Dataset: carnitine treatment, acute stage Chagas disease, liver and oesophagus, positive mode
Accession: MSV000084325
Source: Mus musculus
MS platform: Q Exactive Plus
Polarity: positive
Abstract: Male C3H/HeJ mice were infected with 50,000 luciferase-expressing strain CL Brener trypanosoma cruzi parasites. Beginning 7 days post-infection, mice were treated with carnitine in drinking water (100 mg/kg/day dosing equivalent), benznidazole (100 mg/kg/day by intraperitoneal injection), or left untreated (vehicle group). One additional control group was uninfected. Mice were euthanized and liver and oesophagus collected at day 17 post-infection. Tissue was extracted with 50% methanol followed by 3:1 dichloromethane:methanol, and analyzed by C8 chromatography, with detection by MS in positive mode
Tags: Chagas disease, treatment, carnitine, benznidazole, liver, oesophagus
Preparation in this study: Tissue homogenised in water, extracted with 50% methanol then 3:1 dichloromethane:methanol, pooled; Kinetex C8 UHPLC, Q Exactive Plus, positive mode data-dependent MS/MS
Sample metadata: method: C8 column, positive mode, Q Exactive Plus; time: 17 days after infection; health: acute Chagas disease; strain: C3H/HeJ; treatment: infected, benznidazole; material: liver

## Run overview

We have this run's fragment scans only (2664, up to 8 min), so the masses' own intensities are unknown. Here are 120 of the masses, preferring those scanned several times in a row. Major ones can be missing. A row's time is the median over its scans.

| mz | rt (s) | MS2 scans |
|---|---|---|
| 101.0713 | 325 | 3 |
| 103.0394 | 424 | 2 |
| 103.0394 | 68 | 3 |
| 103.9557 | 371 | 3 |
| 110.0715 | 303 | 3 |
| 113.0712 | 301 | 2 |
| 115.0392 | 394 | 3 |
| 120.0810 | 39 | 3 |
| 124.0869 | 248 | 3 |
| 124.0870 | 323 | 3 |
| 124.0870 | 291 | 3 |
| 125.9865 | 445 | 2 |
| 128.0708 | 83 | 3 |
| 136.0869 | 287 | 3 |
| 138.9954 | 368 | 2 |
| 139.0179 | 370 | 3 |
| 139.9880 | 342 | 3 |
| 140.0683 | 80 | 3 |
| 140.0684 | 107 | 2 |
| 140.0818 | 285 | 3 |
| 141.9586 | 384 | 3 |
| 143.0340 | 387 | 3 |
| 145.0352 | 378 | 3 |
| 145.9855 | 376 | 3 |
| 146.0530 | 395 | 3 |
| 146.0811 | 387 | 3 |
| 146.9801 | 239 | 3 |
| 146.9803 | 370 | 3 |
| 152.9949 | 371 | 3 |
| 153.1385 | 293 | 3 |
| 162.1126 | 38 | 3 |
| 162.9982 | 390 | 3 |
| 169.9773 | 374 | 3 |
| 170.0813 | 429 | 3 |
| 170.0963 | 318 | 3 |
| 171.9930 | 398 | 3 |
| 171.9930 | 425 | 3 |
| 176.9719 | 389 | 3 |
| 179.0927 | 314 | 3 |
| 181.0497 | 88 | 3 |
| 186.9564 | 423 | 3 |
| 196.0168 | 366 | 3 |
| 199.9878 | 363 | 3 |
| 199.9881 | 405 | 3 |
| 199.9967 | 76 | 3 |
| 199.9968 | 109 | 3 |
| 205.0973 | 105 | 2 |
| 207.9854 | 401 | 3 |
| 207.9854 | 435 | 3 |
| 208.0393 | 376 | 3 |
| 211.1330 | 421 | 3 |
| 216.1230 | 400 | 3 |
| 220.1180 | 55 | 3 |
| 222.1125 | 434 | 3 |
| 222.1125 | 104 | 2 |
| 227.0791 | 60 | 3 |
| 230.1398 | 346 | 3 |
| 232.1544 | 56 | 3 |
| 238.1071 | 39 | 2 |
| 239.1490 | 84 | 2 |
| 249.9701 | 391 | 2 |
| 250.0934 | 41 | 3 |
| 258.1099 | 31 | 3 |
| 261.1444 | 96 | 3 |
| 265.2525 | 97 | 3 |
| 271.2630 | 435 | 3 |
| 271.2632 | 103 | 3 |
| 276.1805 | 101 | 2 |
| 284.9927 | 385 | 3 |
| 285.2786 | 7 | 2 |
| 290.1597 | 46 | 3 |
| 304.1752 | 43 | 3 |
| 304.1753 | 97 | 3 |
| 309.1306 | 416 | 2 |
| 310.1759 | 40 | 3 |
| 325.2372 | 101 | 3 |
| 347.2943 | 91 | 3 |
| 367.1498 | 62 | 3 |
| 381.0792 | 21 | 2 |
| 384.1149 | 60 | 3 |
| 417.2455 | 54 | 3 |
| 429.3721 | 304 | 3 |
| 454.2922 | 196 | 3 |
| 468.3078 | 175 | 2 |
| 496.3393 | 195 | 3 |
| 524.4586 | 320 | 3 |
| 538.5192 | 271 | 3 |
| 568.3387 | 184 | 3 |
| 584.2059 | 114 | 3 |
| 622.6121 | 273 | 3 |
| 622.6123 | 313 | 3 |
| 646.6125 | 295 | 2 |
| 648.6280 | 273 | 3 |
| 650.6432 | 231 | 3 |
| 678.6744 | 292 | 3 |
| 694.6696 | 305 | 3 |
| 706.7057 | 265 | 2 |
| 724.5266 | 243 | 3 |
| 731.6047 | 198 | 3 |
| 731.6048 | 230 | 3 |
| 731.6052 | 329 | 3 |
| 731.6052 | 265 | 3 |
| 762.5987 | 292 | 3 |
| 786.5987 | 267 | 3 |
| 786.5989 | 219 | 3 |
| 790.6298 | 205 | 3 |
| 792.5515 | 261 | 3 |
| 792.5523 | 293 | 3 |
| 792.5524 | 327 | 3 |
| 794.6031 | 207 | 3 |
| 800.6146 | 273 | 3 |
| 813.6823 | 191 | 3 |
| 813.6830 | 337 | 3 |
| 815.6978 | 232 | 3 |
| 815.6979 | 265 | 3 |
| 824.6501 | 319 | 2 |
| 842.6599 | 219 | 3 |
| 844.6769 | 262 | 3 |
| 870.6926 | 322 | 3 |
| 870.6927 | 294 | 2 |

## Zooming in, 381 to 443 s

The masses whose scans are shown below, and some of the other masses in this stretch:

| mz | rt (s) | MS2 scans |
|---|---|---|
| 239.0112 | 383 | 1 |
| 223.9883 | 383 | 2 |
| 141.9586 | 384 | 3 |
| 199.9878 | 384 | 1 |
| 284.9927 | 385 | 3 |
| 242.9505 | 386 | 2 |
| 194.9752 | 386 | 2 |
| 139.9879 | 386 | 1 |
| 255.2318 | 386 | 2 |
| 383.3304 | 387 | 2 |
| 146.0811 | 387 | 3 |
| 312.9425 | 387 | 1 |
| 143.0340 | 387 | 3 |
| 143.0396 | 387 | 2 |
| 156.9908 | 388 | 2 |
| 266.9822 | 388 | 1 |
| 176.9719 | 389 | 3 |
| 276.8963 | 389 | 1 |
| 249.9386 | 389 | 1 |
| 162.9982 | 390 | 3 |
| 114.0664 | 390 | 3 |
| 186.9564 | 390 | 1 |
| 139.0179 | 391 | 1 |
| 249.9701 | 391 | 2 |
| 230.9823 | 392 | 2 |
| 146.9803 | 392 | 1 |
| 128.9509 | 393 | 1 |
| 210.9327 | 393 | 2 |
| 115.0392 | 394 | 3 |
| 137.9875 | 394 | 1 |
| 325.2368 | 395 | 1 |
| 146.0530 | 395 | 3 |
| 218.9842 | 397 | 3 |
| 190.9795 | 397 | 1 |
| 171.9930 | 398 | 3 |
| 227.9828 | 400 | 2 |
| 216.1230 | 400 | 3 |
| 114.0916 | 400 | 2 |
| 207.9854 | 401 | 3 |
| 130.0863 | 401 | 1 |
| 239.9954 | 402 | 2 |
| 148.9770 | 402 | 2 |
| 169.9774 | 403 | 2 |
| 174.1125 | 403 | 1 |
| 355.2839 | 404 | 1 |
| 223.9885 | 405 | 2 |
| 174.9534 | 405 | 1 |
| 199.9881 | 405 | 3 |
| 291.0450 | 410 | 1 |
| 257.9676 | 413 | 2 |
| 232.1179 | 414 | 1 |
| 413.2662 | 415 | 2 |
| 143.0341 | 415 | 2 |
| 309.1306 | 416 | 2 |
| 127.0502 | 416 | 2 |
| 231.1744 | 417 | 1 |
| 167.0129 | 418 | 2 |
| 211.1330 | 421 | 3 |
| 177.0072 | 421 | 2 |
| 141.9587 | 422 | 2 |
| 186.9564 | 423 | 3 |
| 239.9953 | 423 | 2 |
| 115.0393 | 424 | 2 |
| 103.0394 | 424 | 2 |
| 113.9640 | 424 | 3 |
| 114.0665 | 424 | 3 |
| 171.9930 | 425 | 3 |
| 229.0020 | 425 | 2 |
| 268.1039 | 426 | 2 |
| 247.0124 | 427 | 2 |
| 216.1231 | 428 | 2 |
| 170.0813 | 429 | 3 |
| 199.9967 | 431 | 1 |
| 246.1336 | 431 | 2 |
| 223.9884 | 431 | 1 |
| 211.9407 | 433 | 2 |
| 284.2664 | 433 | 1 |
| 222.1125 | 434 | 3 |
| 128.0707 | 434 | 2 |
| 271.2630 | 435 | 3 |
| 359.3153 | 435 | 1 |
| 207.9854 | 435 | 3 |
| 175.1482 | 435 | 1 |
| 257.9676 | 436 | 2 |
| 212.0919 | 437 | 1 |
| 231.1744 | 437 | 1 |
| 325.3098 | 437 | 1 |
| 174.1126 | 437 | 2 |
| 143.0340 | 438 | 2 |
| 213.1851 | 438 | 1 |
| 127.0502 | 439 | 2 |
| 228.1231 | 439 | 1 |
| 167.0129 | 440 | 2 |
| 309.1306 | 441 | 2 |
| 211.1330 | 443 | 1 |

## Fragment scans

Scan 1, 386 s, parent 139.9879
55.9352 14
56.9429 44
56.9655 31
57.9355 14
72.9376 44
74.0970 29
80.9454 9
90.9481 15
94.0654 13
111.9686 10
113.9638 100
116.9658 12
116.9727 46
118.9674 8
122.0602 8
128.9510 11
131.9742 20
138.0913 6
Likely inorganic or metal-containing ion.

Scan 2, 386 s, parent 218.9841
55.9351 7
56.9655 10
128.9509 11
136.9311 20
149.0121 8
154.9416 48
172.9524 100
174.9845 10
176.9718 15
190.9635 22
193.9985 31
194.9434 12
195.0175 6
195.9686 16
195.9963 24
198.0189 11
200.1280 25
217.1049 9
Likely inorganic or metal-containing ion. This scan alone may not settle the call.

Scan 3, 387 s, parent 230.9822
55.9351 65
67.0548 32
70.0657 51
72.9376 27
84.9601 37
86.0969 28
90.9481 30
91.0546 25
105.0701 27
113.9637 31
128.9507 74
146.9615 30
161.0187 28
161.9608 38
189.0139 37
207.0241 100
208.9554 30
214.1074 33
Reads as iron adduct ion (FeC6H9NO5+).

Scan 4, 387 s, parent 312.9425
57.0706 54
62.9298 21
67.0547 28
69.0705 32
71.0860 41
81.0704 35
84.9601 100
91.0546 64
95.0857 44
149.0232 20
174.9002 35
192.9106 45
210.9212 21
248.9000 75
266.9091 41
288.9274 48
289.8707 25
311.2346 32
Likely inorganic or metal-containing ion. This scan alone may not settle the call.

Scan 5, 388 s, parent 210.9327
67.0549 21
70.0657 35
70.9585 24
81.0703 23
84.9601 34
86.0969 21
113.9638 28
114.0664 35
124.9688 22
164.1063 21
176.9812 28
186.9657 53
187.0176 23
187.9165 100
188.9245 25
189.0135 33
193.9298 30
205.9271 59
Reads as iron adduct ion (FeC7H2NO2Na+). This scan alone may not settle the call.

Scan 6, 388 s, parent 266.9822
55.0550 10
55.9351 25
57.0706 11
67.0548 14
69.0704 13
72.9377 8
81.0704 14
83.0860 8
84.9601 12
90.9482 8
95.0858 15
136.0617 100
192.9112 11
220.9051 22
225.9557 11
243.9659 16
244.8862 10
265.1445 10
Small ions: 57.0706 C4H9+, 55.0550 C4H7+.

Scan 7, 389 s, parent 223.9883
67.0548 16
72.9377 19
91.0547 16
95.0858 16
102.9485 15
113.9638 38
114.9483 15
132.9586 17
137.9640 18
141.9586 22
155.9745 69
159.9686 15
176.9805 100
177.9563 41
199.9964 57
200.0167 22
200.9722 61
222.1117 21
Likely inorganic or metal-containing ion. This scan alone may not settle the call.

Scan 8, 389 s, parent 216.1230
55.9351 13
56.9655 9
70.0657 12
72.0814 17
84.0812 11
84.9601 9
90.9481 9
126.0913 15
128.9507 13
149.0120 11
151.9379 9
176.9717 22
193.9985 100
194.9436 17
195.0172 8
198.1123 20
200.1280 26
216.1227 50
Composition C10H18NO4+; not identified further. This scan alone may not settle the call. Much of the strong signal is not assigned to this ion.

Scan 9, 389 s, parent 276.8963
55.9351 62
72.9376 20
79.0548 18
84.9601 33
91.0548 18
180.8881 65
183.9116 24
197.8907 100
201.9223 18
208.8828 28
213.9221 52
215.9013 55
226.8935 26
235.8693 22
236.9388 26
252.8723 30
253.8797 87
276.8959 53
Likely inorganic or metal-containing ion.

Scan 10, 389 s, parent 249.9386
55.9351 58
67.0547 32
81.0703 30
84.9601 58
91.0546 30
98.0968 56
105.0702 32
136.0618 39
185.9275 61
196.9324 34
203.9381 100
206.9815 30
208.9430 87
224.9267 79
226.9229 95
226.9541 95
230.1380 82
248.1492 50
Likely inorganic or metal-containing ion.

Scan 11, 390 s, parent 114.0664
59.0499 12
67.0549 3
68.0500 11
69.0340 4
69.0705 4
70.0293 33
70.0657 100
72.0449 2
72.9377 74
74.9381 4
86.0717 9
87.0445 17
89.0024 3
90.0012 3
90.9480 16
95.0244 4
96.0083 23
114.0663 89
Ion formula probably C4H8N3O+.

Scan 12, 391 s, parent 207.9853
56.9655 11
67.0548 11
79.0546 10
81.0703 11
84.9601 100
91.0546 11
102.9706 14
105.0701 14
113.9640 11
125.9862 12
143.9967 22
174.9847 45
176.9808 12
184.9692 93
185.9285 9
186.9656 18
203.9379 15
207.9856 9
Likely inorganic or metal-containing ion. This scan alone may not settle the call.

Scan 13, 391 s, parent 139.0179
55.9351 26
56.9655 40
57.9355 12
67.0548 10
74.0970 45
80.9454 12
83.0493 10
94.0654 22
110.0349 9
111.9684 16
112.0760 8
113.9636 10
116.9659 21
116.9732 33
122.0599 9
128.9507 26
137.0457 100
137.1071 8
Likely inorganic or metal-containing ion. This scan alone may not settle the call.

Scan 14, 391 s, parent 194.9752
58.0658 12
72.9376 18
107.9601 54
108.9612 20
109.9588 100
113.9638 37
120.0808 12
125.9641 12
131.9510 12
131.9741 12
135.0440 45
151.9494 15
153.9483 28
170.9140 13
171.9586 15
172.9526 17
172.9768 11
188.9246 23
Likely inorganic or metal-containing ion.

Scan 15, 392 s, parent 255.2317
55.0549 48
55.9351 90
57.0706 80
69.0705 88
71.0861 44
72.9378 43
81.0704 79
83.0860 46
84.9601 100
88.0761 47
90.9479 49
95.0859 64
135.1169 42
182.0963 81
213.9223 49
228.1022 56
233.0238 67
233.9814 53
Composition C16H31O2+; not identified further. Much of the strong signal is not assigned to this ion.

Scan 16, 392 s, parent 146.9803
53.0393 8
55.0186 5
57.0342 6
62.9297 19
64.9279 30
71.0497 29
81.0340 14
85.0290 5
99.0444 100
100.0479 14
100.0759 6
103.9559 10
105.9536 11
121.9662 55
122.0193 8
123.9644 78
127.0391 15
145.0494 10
Likely inorganic or metal-containing ion. This scan alone may not settle the call.

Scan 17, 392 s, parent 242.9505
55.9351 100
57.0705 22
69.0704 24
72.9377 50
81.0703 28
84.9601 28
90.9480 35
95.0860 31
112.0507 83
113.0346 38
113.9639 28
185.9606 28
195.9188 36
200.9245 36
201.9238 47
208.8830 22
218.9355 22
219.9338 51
No confident match or formula.

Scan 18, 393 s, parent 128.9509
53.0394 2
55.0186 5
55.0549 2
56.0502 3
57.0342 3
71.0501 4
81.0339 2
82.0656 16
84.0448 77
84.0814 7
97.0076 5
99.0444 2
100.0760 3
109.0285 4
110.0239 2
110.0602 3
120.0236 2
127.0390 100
No annotation.

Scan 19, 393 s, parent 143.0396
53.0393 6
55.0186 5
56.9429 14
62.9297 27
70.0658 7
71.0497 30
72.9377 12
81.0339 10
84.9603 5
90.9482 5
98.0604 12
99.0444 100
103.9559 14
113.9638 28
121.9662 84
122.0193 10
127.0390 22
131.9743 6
Likely inorganic or metal-containing ion. This scan alone may not settle the call.

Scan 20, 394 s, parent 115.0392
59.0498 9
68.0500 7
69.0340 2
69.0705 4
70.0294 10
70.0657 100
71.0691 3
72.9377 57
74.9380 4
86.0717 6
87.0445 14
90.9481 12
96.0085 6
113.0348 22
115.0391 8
Precursor loses CO to 87.0445. Small ions: 87.0445 C4H7O2+, 70.0294 C3H4NO+, 59.0498 C3H7O+.

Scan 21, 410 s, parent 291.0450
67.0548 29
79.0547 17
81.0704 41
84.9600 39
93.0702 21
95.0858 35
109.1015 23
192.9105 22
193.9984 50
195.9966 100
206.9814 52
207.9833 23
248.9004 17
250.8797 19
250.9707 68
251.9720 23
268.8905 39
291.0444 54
Small ions: 93.0702 C7H9+, 81.0704 C6H9+, 79.0547 C6H7+, 67.0548 C5H7+.

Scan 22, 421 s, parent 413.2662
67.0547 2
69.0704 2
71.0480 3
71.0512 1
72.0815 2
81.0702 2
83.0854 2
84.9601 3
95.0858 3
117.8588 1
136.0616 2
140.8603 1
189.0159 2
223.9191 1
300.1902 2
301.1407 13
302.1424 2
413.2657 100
Ion C24H38NaO4+, likely [M+Na]+ of C24H38O4; structure open. Class: Benzene and substituted derivatives.
Candidates for C24H38O4 [M+Na]+, with the chance of each: Dioctyl Phthalate, CCCCCCCCOC(=O)c1ccccc1C(=O)OCCCCCCCC, p=0.34; Diisooctyl phthalate, CC(C)CCCCCOC(=O)c1ccccc1C(=O)OCCCCCC(C)C, p=0.05; not listed, p=0.61
Annotated peaks: m/z 413.2657 precursor; m/z 301.1407 C16H22NaO4+; m/z 189.0159 C8H6NaO4+; m/z 95.0858 C7H11+; m/z 83.0854 C6H11+; m/z 81.0702 C6H9+; m/z 69.0704 C5H9+; m/z 67.0547 C5H7+

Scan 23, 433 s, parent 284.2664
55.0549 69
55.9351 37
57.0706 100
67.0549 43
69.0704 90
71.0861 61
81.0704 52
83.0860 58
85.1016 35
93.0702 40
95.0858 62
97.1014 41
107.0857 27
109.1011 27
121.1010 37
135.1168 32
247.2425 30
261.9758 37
Probably FA 18:1, C18H34O2, as [M+H]+. The selected precursor is its M+1 isotope peak.

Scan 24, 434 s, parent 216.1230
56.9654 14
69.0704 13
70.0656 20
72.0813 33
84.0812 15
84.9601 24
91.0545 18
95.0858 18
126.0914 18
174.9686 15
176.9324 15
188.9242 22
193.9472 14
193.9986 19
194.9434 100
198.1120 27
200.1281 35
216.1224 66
Ion formula probably C10H18NO4+.

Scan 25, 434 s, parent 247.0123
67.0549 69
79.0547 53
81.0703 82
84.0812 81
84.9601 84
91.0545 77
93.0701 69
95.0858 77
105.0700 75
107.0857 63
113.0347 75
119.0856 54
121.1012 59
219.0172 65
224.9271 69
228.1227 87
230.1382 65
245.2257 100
Precursor loses CO to 219.0172, C6H10O5 to 84.9601. Small ions: 113.0347 C4H5N2O2+, 67.0549 C5H7+.

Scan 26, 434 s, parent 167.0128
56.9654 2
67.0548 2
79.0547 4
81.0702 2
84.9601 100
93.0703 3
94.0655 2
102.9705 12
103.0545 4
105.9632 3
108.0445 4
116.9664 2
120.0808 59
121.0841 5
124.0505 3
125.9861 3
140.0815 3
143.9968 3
Reads as calcium adduct ion (CaC5H7N2O2+).

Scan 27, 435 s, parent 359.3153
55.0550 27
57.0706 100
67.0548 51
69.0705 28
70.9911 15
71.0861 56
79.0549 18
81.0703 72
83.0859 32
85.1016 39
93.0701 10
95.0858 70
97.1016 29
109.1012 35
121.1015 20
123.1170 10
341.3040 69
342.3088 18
Tentatively the lipid MG 18:0 (C21H42O4, [M+H]+).
Annotated peaks: m/z 341.3040 C21H41O3+; m/z 123.1170 C9H15+; m/z 121.1015 C9H13+; m/z 109.1012 C8H13+; m/z 97.1016 C7H13+; m/z 95.0858 C7H11+; m/z 93.0701 C7H9+; m/z 85.1016 C6H13+; m/z 83.0859 C6H11+; m/z 81.0703 C6H9+; m/z 79.0549 C6H7+; m/z 71.0861 C5H11+; m/z 69.0705 C5H9+; m/z 67.0548 C5H7+; m/z 57.0706 C4H9+; m/z 55.0550 C4H7+

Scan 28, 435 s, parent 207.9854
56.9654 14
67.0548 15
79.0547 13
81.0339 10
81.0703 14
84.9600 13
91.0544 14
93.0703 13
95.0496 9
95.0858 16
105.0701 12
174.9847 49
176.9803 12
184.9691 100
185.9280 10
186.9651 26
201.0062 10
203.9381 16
No confident match or formula.

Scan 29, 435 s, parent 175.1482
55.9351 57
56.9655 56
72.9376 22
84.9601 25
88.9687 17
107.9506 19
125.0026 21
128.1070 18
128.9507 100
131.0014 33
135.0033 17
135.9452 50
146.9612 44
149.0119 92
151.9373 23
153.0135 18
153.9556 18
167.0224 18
Not annotated.

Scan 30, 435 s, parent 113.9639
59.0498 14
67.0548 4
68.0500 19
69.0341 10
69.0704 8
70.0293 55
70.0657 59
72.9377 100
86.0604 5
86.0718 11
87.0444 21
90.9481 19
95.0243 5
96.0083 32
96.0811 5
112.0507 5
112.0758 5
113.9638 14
Reads as iron adduct ion (FeC2H4NO+). This scan alone may not settle the call.

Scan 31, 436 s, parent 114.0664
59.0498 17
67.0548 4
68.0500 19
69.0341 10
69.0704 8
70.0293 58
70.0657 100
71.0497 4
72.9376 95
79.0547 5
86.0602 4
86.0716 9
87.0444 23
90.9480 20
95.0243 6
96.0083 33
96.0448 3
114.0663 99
Ion formula probably C4H8N3O+.

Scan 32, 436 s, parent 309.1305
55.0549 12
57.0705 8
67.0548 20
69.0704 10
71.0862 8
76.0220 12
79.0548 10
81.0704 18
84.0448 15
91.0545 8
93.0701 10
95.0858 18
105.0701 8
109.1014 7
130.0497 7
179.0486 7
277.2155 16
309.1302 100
Ion formula probably C12H17N6O4+. Another ion of the same compound would help confirm this.
Annotated peaks: m/z 309.1302 precursor; m/z 130.0497 C5H8NO3+; m/z 109.1014 C8H13+; m/z 105.0701 C8H9+; m/z 95.0858 C7H11+; m/z 93.0701 C7H9+; m/z 91.0545 C7H7+; m/z 84.0448 C4H6NO+; m/z 81.0704 C6H9+; m/z 79.0548 C6H7+; m/z 71.0862 C5H11+; m/z 69.0704 C5H9+; m/z 67.0548 C5H7+; m/z 57.0705 C4H9+; m/z 55.0549 C4H7+

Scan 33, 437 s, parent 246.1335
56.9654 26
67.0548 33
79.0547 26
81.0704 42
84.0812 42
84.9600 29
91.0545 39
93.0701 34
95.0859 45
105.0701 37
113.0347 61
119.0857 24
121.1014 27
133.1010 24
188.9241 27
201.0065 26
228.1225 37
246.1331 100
Ion formula probably C11H20NO5+. Another ion of the same compound would help confirm this.
Annotated peaks: m/z 246.1331 precursor; m/z 228.1225 C11H18NO4+; m/z 133.1010 C10H13+; m/z 121.1014 C9H13+; m/z 119.0857 C9H11+; m/z 105.0701 C8H9+; m/z 95.0859 C7H11+; m/z 93.0701 C7H9+; m/z 91.0545 C7H7+; m/z 84.0812 C5H10N+; m/z 81.0704 C6H9+; m/z 79.0547 C6H7+; m/z 67.0548 C5H7+

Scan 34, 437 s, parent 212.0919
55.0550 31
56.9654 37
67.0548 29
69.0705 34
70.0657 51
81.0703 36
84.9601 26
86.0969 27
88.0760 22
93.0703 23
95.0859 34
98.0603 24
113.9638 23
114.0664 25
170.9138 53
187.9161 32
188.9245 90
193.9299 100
Ion formula probably C10H14NO4+. This spectrum alone may not be enough to confirm it.
Annotated peaks: m/z 98.0603 C5H8NO+; m/z 95.0859 C7H11+; m/z 93.0703 C7H9+; m/z 88.0760 C4H10NO+; m/z 81.0703 C6H9+; m/z 70.0657 C4H8N+; m/z 69.0705 C5H9+; m/z 67.0548 C5H7+; m/z 55.0550 C4H7+

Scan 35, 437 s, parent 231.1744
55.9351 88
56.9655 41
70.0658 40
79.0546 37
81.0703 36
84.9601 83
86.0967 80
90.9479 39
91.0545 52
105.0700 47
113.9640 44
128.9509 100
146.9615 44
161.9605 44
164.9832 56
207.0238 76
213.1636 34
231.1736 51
Precursor loses H2O to 213.1636. Small ions: 105.0700 C8H9+, 91.0545 C7H7+, 81.0703 C6H9+, 79.0546 C6H7+. Commonly read as 91.0545 (benzyl or tropylium), though other structures fit.

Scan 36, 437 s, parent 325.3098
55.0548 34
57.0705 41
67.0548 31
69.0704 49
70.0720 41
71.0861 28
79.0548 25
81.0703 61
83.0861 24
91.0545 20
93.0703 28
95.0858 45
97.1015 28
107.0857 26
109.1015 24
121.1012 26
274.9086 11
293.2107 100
Composition C21H41O2+; not identified further. Class: Fatty Acyls.
Annotated peaks: m/z 121.1012 C9H13+; m/z 109.1015 C8H13+; m/z 107.0857 C8H11+; m/z 97.1015 C7H13+; m/z 95.0858 C7H11+; m/z 93.0703 C7H9+; m/z 91.0545 C7H7+; m/z 83.0861 C6H11+; m/z 81.0703 C6H9+; m/z 79.0548 C6H7+; m/z 71.0861 C5H11+; m/z 69.0704 C5H9+; m/z 67.0548 C5H7+; m/z 57.0705 C4H9+; m/z 55.0548 C4H7+

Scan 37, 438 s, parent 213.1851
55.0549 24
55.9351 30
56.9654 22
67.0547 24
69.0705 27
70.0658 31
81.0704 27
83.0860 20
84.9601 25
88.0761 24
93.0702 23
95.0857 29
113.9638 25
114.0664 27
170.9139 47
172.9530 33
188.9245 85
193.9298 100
Small ions: 95.0857 C7H11+, 83.0860 C6H11+, 81.0704 C6H9+, 69.0705 C5H9+, 67.0547 C5H7+, 55.0549 C4H7+.

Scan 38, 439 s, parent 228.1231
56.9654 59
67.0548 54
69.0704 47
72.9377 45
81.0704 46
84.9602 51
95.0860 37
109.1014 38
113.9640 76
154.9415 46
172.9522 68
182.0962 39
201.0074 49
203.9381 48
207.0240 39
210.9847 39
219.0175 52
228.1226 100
Ion formula probably C11H18NO4+. This scan alone may not settle the call.

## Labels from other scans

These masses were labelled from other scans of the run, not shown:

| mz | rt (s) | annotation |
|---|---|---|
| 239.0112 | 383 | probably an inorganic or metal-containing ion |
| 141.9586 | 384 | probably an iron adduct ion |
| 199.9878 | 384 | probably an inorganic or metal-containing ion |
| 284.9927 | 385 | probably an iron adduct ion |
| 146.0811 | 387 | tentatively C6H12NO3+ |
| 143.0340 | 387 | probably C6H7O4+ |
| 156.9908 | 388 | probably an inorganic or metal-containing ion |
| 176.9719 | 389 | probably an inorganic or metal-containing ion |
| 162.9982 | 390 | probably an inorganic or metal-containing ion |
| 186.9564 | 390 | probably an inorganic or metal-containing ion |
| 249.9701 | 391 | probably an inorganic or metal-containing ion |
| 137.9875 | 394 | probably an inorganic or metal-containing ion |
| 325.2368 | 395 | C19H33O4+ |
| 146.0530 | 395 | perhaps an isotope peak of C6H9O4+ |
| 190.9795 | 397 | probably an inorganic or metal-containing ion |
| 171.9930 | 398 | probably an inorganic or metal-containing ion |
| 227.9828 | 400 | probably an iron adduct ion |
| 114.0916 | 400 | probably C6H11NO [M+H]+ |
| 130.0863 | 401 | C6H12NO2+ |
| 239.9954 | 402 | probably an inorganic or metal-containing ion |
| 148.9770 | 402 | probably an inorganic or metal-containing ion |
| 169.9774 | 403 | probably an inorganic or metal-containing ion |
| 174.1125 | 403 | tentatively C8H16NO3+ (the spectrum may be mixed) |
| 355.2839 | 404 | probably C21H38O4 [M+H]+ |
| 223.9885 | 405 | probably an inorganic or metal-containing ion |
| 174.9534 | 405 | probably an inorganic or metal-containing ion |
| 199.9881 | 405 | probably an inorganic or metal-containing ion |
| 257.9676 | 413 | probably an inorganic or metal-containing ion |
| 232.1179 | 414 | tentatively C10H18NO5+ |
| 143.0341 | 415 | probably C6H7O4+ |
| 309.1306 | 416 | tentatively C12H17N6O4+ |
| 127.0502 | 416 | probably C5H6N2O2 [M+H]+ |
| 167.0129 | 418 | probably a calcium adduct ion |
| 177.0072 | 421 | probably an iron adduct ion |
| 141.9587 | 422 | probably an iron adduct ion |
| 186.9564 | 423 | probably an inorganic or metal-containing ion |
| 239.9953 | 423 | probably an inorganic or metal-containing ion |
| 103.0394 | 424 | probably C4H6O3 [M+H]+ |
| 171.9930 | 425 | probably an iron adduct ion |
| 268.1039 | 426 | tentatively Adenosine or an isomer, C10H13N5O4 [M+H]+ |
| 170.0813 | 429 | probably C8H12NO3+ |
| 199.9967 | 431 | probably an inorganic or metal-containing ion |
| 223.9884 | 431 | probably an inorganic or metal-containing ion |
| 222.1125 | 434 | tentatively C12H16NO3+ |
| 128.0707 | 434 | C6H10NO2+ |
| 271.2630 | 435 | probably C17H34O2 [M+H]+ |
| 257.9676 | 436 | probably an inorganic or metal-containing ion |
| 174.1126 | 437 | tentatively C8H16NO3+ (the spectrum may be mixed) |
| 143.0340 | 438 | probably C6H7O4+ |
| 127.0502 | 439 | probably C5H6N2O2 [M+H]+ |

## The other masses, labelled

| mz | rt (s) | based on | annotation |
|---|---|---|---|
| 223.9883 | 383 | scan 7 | probably an inorganic or metal-containing ion |
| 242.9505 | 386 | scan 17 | unlabelled |
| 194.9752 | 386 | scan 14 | probably an inorganic or metal-containing ion |
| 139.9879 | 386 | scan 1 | probably an inorganic or metal-containing ion |
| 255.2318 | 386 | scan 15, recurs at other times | probably C16H31O2+ (the spectrum may be mixed) (perhaps background, or a peak's tail) |
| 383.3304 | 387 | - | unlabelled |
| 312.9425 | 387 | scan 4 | probably an inorganic or metal-containing ion |
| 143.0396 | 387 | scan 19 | probably an inorganic or metal-containing ion |
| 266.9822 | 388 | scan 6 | unlabelled |
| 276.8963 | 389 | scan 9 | probably an inorganic or metal-containing ion |
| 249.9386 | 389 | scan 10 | probably an inorganic or metal-containing ion |
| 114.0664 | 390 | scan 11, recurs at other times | tentatively C4H8N3O+ (perhaps background, or a peak's tail) |
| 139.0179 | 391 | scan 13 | probably an inorganic or metal-containing ion |
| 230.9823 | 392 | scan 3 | probably an iron adduct ion |
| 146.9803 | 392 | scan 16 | probably an inorganic or metal-containing ion |
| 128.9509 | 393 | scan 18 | unlabelled |
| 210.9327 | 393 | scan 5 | probably an iron adduct ion |
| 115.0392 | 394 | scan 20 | unlabelled |
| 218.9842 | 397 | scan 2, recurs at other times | probably an inorganic or metal-containing ion (perhaps background, or a peak's tail) |
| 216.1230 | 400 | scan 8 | probably C10H18NO4+ (the spectrum may be mixed) |
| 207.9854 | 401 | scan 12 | probably an inorganic or metal-containing ion |
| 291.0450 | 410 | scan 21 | unlabelled |
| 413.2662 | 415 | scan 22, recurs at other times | probably C24H38O4 [M+Na]+ (perhaps background, or a peak's tail) |
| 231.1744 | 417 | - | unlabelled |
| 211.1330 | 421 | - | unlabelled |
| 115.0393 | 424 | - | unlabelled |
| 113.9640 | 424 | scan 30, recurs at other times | probably an iron adduct ion (perhaps background, or a peak's tail) |
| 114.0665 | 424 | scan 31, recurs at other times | tentatively C4H8N3O+ (perhaps background, or a peak's tail) |
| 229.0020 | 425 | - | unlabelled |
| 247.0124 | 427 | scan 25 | unlabelled |
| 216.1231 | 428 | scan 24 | tentatively C10H18NO4+ |
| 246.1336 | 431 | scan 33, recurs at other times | tentatively C11H20NO5+ (perhaps background, or a peak's tail) |
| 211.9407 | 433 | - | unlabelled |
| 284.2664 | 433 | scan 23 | perhaps an isotope peak of C18H35O2+ |
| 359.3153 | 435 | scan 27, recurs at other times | tentatively MG 18:0, C21H42O4 [M+H]+ (perhaps background, or a peak's tail) |
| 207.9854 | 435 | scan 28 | unlabelled |
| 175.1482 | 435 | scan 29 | unlabelled |
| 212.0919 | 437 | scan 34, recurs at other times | tentatively C10H14NO4+ (perhaps background, or a peak's tail) |
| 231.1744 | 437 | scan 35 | unlabelled |
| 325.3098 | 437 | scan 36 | C21H41O2+ |
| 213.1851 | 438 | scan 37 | unlabelled |
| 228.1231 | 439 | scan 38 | tentatively C11H18NO4+ |
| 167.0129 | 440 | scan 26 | probably a calcium adduct ion |
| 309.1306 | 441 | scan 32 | tentatively C12H17N6O4+ |
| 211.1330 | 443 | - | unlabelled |